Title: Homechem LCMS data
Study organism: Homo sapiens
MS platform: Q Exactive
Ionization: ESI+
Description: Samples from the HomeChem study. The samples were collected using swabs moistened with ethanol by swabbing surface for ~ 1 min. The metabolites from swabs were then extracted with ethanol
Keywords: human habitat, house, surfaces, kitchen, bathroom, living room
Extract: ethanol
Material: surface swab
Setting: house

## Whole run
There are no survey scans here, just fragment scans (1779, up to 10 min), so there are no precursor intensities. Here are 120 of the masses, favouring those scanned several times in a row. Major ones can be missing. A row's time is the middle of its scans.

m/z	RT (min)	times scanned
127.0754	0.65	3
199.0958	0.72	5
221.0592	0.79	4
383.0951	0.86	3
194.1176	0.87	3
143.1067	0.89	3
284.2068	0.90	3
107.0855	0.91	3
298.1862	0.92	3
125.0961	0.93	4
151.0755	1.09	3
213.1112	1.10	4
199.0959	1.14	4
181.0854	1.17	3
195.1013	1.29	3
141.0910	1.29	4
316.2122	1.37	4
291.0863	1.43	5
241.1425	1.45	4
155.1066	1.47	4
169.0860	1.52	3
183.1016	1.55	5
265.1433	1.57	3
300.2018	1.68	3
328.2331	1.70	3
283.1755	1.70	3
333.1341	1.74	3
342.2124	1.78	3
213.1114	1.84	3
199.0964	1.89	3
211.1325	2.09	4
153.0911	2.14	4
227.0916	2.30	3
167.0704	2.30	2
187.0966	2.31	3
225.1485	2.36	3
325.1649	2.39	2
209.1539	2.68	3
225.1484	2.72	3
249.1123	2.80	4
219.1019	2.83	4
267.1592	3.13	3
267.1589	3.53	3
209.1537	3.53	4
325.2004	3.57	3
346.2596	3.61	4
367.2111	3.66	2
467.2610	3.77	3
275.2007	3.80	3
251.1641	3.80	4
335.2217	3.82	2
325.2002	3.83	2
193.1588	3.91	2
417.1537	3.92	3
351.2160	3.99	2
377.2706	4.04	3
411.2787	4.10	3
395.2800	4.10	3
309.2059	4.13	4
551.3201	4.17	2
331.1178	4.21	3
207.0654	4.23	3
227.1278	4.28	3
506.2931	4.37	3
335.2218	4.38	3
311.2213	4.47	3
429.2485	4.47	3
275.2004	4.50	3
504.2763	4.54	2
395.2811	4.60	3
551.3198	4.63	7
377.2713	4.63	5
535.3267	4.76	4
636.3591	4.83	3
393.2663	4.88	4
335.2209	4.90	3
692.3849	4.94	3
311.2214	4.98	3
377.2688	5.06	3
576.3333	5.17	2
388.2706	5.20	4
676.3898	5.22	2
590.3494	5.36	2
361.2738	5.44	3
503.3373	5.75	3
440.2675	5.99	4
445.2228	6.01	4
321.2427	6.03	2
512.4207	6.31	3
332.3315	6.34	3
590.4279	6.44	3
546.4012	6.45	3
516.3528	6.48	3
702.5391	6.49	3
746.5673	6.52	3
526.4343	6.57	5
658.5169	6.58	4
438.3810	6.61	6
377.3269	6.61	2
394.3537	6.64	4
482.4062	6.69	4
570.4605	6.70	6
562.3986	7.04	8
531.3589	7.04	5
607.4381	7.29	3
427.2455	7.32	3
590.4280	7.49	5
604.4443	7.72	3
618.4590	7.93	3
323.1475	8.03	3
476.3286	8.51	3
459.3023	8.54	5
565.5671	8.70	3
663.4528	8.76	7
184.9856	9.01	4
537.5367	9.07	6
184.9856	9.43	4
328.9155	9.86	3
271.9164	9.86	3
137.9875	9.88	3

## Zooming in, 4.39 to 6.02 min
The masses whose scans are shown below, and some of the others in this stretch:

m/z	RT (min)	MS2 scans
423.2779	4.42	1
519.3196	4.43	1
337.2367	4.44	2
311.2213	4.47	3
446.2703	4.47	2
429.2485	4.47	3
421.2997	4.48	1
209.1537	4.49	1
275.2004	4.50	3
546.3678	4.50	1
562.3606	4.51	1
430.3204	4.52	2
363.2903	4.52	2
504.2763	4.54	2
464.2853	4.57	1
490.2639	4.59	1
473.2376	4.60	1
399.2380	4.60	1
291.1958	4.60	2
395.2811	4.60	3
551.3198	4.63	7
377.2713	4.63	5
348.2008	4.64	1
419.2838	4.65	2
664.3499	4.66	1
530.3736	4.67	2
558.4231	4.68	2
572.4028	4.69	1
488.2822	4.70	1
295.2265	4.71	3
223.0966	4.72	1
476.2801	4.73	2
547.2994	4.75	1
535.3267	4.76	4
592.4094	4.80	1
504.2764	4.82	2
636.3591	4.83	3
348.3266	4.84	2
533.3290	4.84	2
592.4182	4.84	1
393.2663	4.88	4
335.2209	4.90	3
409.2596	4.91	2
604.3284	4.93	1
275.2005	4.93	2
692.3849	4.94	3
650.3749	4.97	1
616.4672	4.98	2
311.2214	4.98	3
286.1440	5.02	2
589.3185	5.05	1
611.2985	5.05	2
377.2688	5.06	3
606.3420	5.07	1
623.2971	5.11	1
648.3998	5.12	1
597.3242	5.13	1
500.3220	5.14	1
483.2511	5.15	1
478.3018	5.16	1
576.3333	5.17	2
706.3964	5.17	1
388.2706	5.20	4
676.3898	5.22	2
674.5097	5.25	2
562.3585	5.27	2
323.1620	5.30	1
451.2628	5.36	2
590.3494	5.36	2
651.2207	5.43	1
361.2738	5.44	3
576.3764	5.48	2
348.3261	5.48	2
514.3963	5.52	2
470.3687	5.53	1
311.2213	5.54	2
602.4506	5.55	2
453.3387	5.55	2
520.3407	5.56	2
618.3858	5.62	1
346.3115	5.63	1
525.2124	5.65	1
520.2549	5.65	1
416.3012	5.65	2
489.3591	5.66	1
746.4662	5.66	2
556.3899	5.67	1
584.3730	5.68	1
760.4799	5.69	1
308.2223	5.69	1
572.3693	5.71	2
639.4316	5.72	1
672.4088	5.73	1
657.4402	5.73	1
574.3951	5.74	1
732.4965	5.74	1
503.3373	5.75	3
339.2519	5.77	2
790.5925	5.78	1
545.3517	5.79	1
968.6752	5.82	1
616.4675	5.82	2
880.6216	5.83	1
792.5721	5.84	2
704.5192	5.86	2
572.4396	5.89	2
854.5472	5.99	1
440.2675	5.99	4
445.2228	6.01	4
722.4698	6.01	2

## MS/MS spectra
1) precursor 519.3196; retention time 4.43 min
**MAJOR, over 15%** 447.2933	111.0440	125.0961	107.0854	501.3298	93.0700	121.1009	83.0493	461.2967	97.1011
Low-mass fragments fit 111.0440 C6H7O2+, 107.0854 C8H11+, 97.1011 C7H13+, 93.0700 C7H9+, 83.0493 C5H7O+.

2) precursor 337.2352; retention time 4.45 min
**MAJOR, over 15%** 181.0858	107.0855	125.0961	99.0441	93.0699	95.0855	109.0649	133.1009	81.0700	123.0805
Best ion formula, uncertain: C18H34NaO4+. The call may need more than this one scan.
Annotated peaks: m/z 81.0700 C6H9+ | m/z 93.0699 C7H9+ | m/z 95.0855 C7H11+ | m/z 99.0441 C5H7O2+ | m/z 107.0855 C8H11+ | m/z 109.0649 C7H9O+ | m/z 123.0805 C8H11O+ | m/z 133.1009 C10H13+

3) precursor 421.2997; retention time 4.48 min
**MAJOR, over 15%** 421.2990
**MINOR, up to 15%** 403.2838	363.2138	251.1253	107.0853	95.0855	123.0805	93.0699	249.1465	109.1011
Low-mass fragments fit 123.0805 C8H11O+, 109.1011 C8H13+, 107.0853 C8H11+, 95.0855 C7H11+, 93.0699 C7H9+.

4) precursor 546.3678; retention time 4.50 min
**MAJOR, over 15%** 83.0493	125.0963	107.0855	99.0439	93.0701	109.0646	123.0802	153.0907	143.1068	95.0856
Low-mass fragments fit 143.1068 C8H15O2+, 109.0646 C7H9O+, 107.0855 C8H11+, 99.0439 C5H7O2+, 95.0856 C7H11+, 93.0701 C7H9+, 83.0493 C5H7O+.

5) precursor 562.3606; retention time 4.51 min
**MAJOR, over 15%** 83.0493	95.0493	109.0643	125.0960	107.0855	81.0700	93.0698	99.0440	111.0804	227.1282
Best ion formula, uncertain: C28H52NO10+. This scan alone may not settle the call.
Annotated peaks: m/z 81.0700 C6H9+ | m/z 83.0493 C5H7O+ | m/z 93.0698 C7H9+ | m/z 95.0493 C6H7O+ | m/z 99.0440 C5H7O2+ | m/z 107.0855 C8H11+ | m/z 109.0643 C7H9O+ | m/z 111.0804 C7H11O+ | m/z 227.1282 C12H19O4+

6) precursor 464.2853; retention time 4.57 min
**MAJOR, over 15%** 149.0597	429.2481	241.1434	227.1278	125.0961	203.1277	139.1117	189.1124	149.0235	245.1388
Best ion formula, uncertain: C22H42NO9+.
Annotated peaks: m/z 139.1117 C9H15O+ | m/z 149.0235 C8H5O3+ | m/z 149.0597 C9H9O2+ | m/z 189.1124 C9H17O4+ | m/z 203.1277 C10H19O4+ | m/z 227.1278 C12H19O4+ | m/z 241.1434 C13H21O4+ | m/z 245.1388 C12H21O5+ | m/z 429.2481 C22H37O8+ (H2O + NH3 lost)

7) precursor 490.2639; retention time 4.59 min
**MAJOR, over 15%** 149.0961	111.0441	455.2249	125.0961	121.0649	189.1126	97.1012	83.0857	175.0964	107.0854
Low-mass fragments fit 149.0961 C10H13O+, 121.0649 C8H9O+, 111.0441 C6H7O2+, 107.0854 C8H11+, 97.1012 C7H13+, 83.0857 C6H11+. Formula candidates: C27H40NO5S+, score 0.18.

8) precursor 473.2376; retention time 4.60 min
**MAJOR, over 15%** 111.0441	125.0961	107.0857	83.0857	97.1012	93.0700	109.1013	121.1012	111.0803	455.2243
Formula candidates: C23H37O10+, score 0.82. Under C23H37O10+: assigned product ions: 111.0803 C7H11O+, 111.0441 C6H7O2+, 109.1013 C8H13+, 107.0857 C8H11+, 97.1012 C7H13+, 93.0700 C7H9+, 83.0857 C6H11+. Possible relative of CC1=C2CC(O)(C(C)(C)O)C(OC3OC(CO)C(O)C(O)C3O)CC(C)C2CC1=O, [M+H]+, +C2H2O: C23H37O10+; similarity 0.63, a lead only.

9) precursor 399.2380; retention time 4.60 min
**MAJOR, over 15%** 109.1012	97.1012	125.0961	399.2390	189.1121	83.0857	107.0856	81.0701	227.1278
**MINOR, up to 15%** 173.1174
Likely formula C21H34O7 ([M+H]+, ion C21H35O7+).
Annotated peaks: m/z 81.0701 C6H9+ | m/z 83.0857 C6H11+ | m/z 97.1012 C7H13+ | m/z 107.0856 C8H11+ | m/z 109.1012 C8H13+ | m/z 173.1174 C9H17O3+ | m/z 189.1121 C9H17O4+ | m/z 227.1278 C12H19O4+ | m/z 399.2390 C21H35O7+ precursor

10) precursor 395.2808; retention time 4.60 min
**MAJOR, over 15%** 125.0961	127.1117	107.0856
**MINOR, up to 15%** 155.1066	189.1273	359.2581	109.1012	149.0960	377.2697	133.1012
Losses from the precursor: H2O to 377.2697. Formula candidates: C23H39O5+, score 0.78; C24H35N4O+, score 0.22. Under C23H39O5+: fragment formulas: 377.2697 C23H37O4+, 359.2581 C23H35O3+, 189.1273 C13H17O+, 155.1066 C9H15O2+, 149.0960 C10H13O+, 133.1012 C10H13+, 127.1117 C8H15O+, 109.1012 C8H13+, 107.0856 C8H11+. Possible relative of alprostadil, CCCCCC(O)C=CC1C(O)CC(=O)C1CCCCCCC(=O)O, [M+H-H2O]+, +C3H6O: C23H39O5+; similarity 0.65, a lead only.

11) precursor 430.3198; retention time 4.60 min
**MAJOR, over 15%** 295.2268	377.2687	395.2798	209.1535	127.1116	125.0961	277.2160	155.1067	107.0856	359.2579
Low-mass fragments fit 155.1067 C9H15O2+, 127.1116 C8H15O+, 107.0856 C8H11+.

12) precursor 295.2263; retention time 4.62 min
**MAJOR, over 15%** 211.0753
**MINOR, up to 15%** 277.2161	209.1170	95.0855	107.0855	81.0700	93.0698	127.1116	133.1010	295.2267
Likely formula C18H30O3 ([M+H]+, ion C18H31O3+). Some main peaks are unassigned, so the spectrum may be mixed.

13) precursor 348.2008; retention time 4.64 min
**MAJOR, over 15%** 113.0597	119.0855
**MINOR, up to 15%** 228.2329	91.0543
Tentatively Tetraethylene glycol dimethacrylate, C=C(C)C(=O)OCCOCCOCCOCCOC(=O)C(=C)C (C16H26O7, [M+NH4]+).
Structure candidates for C16H26O7 [M+NH4]+, most likely first: Tetraethylene glycol dimethacrylate, C=C(C)C(=O)OCCOCCOCCOCCOC(=O)C(=C)C: 51% | not listed: 49%
Annotated peaks: m/z 113.0597 C6H9O2+ | m/z 119.0855 C9H11+

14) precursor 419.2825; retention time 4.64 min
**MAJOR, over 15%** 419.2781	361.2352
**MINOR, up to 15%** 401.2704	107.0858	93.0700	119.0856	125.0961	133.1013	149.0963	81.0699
Low-mass fragments fit 149.0963 C10H13O+, 133.1013 C10H13+, 119.0856 C9H11+, 107.0858 C8H11+, 93.0700 C7H9+, 81.0699 C6H9+.

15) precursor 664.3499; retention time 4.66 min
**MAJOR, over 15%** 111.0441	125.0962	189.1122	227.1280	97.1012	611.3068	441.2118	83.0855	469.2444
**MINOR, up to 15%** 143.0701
Low-mass fragments fit 143.0701 C7H11O3+, 111.0441 C6H7O2+, 97.1012 C7H13+, 83.0855 C6H11+. Formula candidates: C38H50NO9+, score 0.18.

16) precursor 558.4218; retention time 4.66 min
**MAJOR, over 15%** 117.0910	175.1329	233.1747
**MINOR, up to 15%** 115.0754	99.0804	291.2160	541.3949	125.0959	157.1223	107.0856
Tentatively PPG (9), CC(O)COC(C)COC(C)COC(C)COC(C)COC(C)COC(C)COC(C)COC(C)CO (C27H56O10, [M+NH4]+). Likely class: Organooxygen compounds.
Structure candidates for C27H56O10 [M+NH4]+, most likely first: PPG (9), CC(O)COC(C)COC(C)COC(C)COC(C)COC(C)COC(C)COC(C)COC(C)CO: 66% | not listed: 34%
Annotated peaks: m/z 99.0804 C6H11O+ | m/z 115.0754 C6H11O2+ | m/z 117.0910 C6H13O2+ | m/z 175.1329 C9H19O3+ | m/z 233.1747 C12H25O4+ | m/z 291.2160 C15H31O5+ | m/z 541.3949 C27H57O10+ (NH3 lost)

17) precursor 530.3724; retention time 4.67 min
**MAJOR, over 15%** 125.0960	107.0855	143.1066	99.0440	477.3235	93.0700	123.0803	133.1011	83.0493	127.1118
Low-mass fragments fit 143.1066 C8H15O2+, 133.1011 C10H13+, 127.1118 C8H15O+, 123.0803 C8H11O+, 107.0855 C8H11+, 99.0440 C5H7O2+, 93.0700 C7H9+, 83.0493 C5H7O+.

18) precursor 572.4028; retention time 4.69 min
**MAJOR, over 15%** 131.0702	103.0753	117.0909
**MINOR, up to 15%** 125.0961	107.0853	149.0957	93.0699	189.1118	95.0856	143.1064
Best ion formula, uncertain: C27H58NO11+. This scan alone may not settle the call.
Annotated peaks: m/z 93.0699 C7H9+ | m/z 95.0856 C7H11+ | m/z 103.0753 C5H11O2+ | m/z 107.0853 C8H11+ | m/z 117.0909 C6H13O2+ | m/z 131.0702 C6H11O3+ | m/z 143.1064 C8H15O2+ | m/z 149.0957 C10H13O+ | m/z 189.1118 C9H17O4+

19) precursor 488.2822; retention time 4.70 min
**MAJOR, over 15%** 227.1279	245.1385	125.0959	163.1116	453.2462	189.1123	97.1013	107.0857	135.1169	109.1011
Losses from the precursor: H2O + NH3 to 453.2462. Low-mass fragments fit 163.1116 C11H15O+, 135.1169 C10H15+, 109.1011 C8H13+, 107.0857 C8H11+, 97.1013 C7H13+.

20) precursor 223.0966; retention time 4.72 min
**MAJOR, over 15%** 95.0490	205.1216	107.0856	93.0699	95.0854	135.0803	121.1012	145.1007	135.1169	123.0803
Likely formula C12H14O4 ([M+H]+, ion C12H15O4+).
Annotated peaks: m/z 93.0699 C7H9+ | m/z 95.0490 C6H7O+ | m/z 95.0854 C7H11+ | m/z 107.0856 C8H11+ | m/z 123.0803 C8H11O+ | m/z 135.1169 C10H15+ (C2O4 lost) | m/z 145.1007 C11H13+ (CH2O4 lost)

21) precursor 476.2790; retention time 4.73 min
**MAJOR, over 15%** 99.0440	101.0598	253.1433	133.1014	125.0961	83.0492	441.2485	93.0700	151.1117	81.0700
Formula candidates: C30H38NO4+, score 0.57; C23H43NO7P+, score 0.09. The first would be C30H37NO4 as [M+H]+. Under C30H38NO4+: assigned product ions: 253.1433 C14H21O4+, 151.1117 C10H15O+, 133.1014 C10H13+, 101.0598 C5H9O2+, 99.0440 C5H7O2+, 93.0700 C7H9+, 83.0492 C5H7O+, 81.0700 C6H9+.

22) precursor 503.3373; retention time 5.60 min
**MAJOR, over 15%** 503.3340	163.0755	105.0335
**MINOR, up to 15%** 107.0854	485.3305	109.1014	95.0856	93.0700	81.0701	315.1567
Best ion formula, uncertain: C30H47O6+. This scan alone may not settle the call.
Annotated peaks: m/z 81.0701 C6H9+ | m/z 93.0700 C7H9+ | m/z 95.0856 C7H11+ | m/z 105.0335 C7H5O+ | m/z 107.0854 C8H11+ | m/z 109.1014 C8H13+ | m/z 163.0755 C10H11O2+ | m/z 503.3340 C30H47O6+ precursor

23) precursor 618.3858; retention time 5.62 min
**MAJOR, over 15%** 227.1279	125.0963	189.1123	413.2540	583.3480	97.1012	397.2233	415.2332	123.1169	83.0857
Best ion formula, uncertain: C31H56NO11+.
Annotated peaks: m/z 83.0857 C6H11+ | m/z 97.1012 C7H13+ | m/z 123.1169 C9H15+ | m/z 189.1123 C9H17O4+ | m/z 227.1279 C12H19O4+ | m/z 397.2233 C21H33O7+ | m/z 413.2540 C22H37O7+ | m/z 415.2332 C21H35O8+ | m/z 583.3480 C31H51O10+ (H2O + NH3 lost)

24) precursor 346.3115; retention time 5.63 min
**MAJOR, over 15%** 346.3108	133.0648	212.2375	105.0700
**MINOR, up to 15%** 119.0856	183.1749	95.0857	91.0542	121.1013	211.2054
Likely formula C23H40NO ([M]+, ion C23H40NO+).
Structure candidates for C23H40NO [M]+, most likely first: CCCCCCCCCCCC[N+](C)(C)Cc1ccc(C(C)=O)cc1 (in silico): 18% | not listed: 82%
Annotated peaks: m/z 91.0542 C7H7+ | m/z 95.0857 C7H11+ | m/z 105.0700 C8H9+ | m/z 119.0856 C9H11+ | m/z 133.0648 C9H9O+ | m/z 183.1749 C12H23O+ | m/z 212.2375 C14H30N+ | m/z 346.3108 C23H40NO+ precursor

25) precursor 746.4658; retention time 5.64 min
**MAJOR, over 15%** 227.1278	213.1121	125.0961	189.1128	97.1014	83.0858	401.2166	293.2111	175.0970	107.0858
Low-mass fragments fit 107.0858 C8H11+, 97.1014 C7H13+, 83.0858 C6H11+.

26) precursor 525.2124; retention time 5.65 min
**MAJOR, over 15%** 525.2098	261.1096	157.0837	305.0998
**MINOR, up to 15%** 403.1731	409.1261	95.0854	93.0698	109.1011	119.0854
Low-mass fragments fit 119.0854 C9H11+, 109.1011 C8H13+, 95.0854 C7H11+, 93.0698 C7H9+.

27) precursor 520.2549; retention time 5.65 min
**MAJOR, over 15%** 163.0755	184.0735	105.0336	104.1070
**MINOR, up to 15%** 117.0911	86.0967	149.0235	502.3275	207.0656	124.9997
Formula candidates: C27H38NO9+, score 0.81. Under C27H38NO9+: fragments: 207.0656 C11H11O4+, 163.0755 C10H11O2+, 149.0235 C8H5O3+, 117.0911 C6H13O2+, 105.0336 C7H5O+.

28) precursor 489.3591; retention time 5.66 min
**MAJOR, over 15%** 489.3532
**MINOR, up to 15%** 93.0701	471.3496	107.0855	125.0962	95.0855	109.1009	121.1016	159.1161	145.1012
Losses from the precursor: H2O to 471.3496. Low-mass fragments fit 145.1012 C11H13+, 109.1009 C8H13+, 107.0855 C8H11+, 95.0855 C7H11+, 93.0701 C7H9+. Formula candidates: C31H45N4O+, score 0.12; C27H53O5S+, score 0.09.

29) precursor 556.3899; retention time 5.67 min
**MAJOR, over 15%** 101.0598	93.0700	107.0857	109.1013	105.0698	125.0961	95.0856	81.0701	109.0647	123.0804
Low-mass fragments fit 123.0804 C8H11O+, 109.1013 C8H13+, 109.0647 C7H9O+, 107.0857 C8H11+, 105.0698 C8H9+, 101.0598 C5H9O2+, 95.0856 C7H11+, 93.0700 C7H9+, 81.0701 C6H9+. Formula candidates: C36H50N3O2+, score 0.27.

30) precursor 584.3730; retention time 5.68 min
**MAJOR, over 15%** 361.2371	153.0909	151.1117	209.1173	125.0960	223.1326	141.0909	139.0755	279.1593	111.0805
Low-mass fragments fit 151.1117 C10H15O+, 141.0909 C8H13O2+, 111.0805 C7H11O+. Formula candidates: C38H50NO4+, score 0.31.

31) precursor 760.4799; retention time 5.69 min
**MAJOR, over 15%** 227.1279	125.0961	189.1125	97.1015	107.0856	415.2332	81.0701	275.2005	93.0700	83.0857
Low-mass fragments fit 107.0856 C8H11+, 97.1015 C7H13+, 93.0700 C7H9+, 83.0857 C6H11+, 81.0701 C6H9+.

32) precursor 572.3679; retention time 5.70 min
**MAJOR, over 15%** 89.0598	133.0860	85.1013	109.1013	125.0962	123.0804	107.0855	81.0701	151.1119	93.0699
Low-mass fragments fit 151.1119 C10H15O+, 133.0860 C6H13O3+, 123.0804 C8H11O+, 109.1013 C8H13+, 107.0855 C8H11+, 93.0699 C7H9+, 89.0598 C4H9O2+, 85.1013 C6H13+, 81.0701 C6H9+. Often a marker: 133.0860 (polyethylene glycol unit), 89.0598 (polyethylene glycol unit); isomers are possible. Formula candidates: C28H56NNaO7P+, score 0.09.

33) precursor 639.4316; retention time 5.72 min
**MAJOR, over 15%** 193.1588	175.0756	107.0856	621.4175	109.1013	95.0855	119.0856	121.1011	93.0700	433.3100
Low-mass fragments fit 119.0856 C9H11+, 109.1013 C8H13+, 107.0856 C8H11+, 95.0855 C7H11+, 93.0700 C7H9+.

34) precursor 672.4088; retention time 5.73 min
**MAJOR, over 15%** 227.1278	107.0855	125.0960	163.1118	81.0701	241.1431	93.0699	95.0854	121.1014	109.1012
Low-mass fragments fit 163.1118 C11H15O+, 109.1012 C8H13+, 107.0855 C8H11+, 95.0854 C7H11+, 93.0699 C7H9+, 81.0701 C6H9+. Formula candidates: C31H63NO12P+, score 0.33.

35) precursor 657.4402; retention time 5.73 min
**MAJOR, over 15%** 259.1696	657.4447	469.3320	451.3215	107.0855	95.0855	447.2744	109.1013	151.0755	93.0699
Low-mass fragments fit 109.1013 C8H13+, 107.0855 C8H11+, 95.0855 C7H11+, 93.0699 C7H9+.

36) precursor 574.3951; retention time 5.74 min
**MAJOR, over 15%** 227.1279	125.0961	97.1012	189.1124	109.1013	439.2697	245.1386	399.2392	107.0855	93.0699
Formula candidates: C30H56NO9+, score 0.78. Under C30H56NO9+: fragments: 399.2392 C21H35O7+, 245.1386 C12H21O5+, 227.1279 C12H19O4+, 189.1124 C9H17O4+, 109.1013 C8H13+, 107.0855 C8H11+, 97.1012 C7H13+, 93.0699 C7H9+.

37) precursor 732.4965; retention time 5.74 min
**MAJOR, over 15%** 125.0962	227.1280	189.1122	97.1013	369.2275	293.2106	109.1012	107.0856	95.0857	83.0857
Formula candidates: C42H71NO7P+, score 0.58. The first would be C42H70NO7P as [M+H]+. Under C42H71NO7P+: assigned ions: 293.2106 C18H29O3+, 227.1280 C12H19O4+, 189.1122 C9H17O4+, 109.1012 C8H13+, 107.0856 C8H11+, 97.1013 C7H13+, 95.0857 C7H11+, 83.0857 C6H11+.

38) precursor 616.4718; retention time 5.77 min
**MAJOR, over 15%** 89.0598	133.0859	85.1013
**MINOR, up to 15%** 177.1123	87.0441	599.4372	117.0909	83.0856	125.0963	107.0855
Low-mass fragments fit 133.0859 C6H13O3+, 117.0909 C6H13O2+, 107.0855 C8H11+, 89.0598 C4H9O2+, 87.0441 C4H7O2+, 85.1013 C6H13+, 83.0856 C6H11+. Often a marker: 133.0859 (polyethylene glycol unit), 89.0598 (polyethylene glycol unit); isomers are possible.

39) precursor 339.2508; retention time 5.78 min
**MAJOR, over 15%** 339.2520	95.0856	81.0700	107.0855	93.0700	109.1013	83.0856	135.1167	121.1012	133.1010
Best ion formula, uncertain: C18H36NaO4+. Another ion of the same compound would help confirm this.
Annotated peaks: m/z 81.0700 C6H9+ | m/z 83.0856 C6H11+ | m/z 93.0700 C7H9+ | m/z 95.0856 C7H11+ | m/z 107.0855 C8H11+ | m/z 109.1013 C8H13+ | m/z 133.1010 C10H13+ | m/z 135.1167 C10H15+ | m/z 339.2520 C18H36NaO4+ precursor

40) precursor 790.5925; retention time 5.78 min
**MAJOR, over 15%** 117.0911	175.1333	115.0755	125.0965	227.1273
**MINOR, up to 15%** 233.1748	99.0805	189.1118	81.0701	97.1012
Tentatively CC(O)COC(C)COC(C)COC(C)COC(C)COC(C)COC(C)COC(C)COC(C)COC(C)COC(C)COC(C)COC(C)CO (C39H80O14, [M+NH4]+). Likely class: Organooxygen compounds. This scan alone may not settle the call.
Structure candidates for C39H80O14 [M+NH4]+, most likely first: CC(O)COC(C)COC(C)COC(C)COC(C)COC(C)COC(C)COC(C)COC(C)COC(C)COC(C)COC(C)COC(C)CO: 63% | not listed: 37%
Annotated peaks: m/z 81.0701 C6H9+ | m/z 97.1012 C7H13+ | m/z 99.0805 C6H11O+ | m/z 115.0755 C6H11O2+ | m/z 117.0911 C6H13O2+ | m/z 175.1333 C9H19O3+ | m/z 189.1118 C9H17O4+ | m/z 227.1273 C12H19O4+ | m/z 233.1748 C12H25O4+

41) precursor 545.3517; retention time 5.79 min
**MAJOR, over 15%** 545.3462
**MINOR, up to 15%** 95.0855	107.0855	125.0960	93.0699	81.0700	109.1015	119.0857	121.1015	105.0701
Formula candidates: C29H53O7S+, score 0.65. The first would be C29H52O7S as [M+H]+. Under C29H53O7S+: assigned ions: 119.0857 C9H11+, 109.1015 C8H13+, 107.0855 C8H11+, 105.0701 C8H9+, 95.0855 C7H11+, 93.0699 C7H9+, 81.0700 C6H9+.

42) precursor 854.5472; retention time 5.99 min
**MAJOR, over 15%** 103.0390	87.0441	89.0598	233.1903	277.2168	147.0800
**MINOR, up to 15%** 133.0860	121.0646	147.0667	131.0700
Low-mass fragments fit 147.0667 C7H7N4+, 133.0860 C6H13O3+, 121.0646 C8H9O+, 103.0390 C4H7O3+, 89.0598 C4H9O2+, 87.0441 C4H7O2+. Often a marker: 89.0598 (polyethylene glycol unit); isomers are possible.

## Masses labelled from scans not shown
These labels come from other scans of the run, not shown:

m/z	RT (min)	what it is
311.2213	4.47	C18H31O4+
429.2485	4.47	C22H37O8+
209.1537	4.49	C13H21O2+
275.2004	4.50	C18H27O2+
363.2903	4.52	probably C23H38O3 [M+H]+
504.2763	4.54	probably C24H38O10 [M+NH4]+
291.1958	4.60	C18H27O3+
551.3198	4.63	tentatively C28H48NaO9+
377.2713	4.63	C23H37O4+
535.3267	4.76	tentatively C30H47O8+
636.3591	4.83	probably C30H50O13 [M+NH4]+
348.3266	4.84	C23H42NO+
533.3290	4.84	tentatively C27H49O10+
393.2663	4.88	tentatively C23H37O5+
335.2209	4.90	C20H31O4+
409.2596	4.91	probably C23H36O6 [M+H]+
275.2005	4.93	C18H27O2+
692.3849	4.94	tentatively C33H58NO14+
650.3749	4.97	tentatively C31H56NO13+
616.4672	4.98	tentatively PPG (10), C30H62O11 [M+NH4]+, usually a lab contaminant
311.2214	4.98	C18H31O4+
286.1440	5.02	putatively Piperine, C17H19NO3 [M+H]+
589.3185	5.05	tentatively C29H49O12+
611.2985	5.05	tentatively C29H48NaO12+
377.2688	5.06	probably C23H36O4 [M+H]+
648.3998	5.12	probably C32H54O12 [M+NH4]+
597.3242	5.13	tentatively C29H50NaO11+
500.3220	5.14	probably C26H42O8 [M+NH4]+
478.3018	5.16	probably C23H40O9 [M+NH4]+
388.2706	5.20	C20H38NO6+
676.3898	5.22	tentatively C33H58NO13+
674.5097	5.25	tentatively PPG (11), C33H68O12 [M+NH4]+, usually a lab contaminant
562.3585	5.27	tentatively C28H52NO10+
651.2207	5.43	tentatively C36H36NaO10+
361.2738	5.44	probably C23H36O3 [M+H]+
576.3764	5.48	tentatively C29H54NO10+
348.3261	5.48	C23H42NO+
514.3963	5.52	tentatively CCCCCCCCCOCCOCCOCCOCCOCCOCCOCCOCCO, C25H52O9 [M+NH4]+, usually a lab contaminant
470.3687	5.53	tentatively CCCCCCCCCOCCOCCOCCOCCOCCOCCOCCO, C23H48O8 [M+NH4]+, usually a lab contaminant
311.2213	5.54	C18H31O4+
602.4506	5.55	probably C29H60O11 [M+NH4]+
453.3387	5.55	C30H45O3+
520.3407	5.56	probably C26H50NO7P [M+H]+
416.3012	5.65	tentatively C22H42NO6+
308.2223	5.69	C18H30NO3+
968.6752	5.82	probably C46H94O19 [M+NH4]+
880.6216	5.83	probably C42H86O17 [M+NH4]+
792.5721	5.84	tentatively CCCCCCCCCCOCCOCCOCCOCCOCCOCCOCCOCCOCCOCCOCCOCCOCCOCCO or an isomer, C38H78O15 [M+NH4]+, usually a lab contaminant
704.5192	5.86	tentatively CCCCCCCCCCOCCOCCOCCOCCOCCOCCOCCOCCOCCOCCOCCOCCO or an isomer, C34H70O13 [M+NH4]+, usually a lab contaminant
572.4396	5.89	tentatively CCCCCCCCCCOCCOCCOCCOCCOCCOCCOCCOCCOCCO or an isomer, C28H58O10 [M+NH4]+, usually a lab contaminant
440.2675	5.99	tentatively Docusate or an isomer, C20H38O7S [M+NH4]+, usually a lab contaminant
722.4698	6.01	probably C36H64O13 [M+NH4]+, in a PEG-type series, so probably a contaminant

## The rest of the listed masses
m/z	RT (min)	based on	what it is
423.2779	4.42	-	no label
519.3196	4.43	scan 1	no label
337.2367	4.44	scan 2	tentatively C18H34NaO4+
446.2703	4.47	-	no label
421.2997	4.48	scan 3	no label
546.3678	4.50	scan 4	no label
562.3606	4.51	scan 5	tentatively C28H52NO10+
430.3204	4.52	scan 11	no label
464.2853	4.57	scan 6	tentatively C22H42NO9+
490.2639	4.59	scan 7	no label
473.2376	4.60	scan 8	no label
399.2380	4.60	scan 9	probably C21H34O7 [M+H]+
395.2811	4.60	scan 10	no label
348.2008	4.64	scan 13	tentatively Tetraethylene glycol dimethacrylate, C16H26O7 [M+NH4]+, usually a lab contaminant
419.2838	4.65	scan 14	no label
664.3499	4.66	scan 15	no label
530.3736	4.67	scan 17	no label
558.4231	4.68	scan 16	tentatively PPG (9), C27H56O10 [M+NH4]+, usually a lab contaminant
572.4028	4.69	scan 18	tentatively C27H58NO11+
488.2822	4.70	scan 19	no label
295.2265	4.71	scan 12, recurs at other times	probably C18H30O3 [M+H]+ (the spectrum may be mixed) (perhaps background, or a peak's tail)
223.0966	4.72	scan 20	probably C12H14O4 [M+H]+
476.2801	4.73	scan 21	no label
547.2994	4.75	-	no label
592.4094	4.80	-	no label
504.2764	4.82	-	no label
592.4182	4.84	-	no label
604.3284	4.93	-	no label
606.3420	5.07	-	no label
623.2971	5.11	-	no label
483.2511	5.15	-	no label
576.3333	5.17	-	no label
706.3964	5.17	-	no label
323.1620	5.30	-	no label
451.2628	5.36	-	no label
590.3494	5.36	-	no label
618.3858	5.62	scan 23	tentatively C31H56NO11+
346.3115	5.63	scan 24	probably C23H40NO [M]+
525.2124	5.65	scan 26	no label
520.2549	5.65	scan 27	no label
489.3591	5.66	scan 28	no label
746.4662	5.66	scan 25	no label
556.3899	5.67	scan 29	no label
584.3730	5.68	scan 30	no label
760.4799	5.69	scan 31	no label
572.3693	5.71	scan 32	no label
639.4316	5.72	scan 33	no label
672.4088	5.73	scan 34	no label
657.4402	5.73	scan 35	no label
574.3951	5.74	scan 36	no label
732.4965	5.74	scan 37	no label
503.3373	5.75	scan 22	tentatively C30H47O6+
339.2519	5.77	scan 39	tentatively C18H36NaO4+
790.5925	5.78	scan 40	tentatively CC(O)COC(C)COC(C)COC(C)COC(C)COC(C)COC(C)COC(C)COC(C)COC(C)COC(C)COC(C)COC(C)CO, C39H80O14 [M+NH4]+, usually a lab contaminant
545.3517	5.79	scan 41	no label
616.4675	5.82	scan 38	no label
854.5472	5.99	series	likely an ethoxylated polymer, in a series with steps of C2H4O
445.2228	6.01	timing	probably [M+Na]+ of the molecule that gives 440.2675 (tentatively Docusate or an isomer), usually a lab contaminant

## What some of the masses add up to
- At 5.99 min, 2 masses probably come from one molecule, tentatively Docusate or an isomer (C20H38O7S), usually a lab contaminant: 440.2675 [M+NH4]+ and 445.2228 [M+Na]+.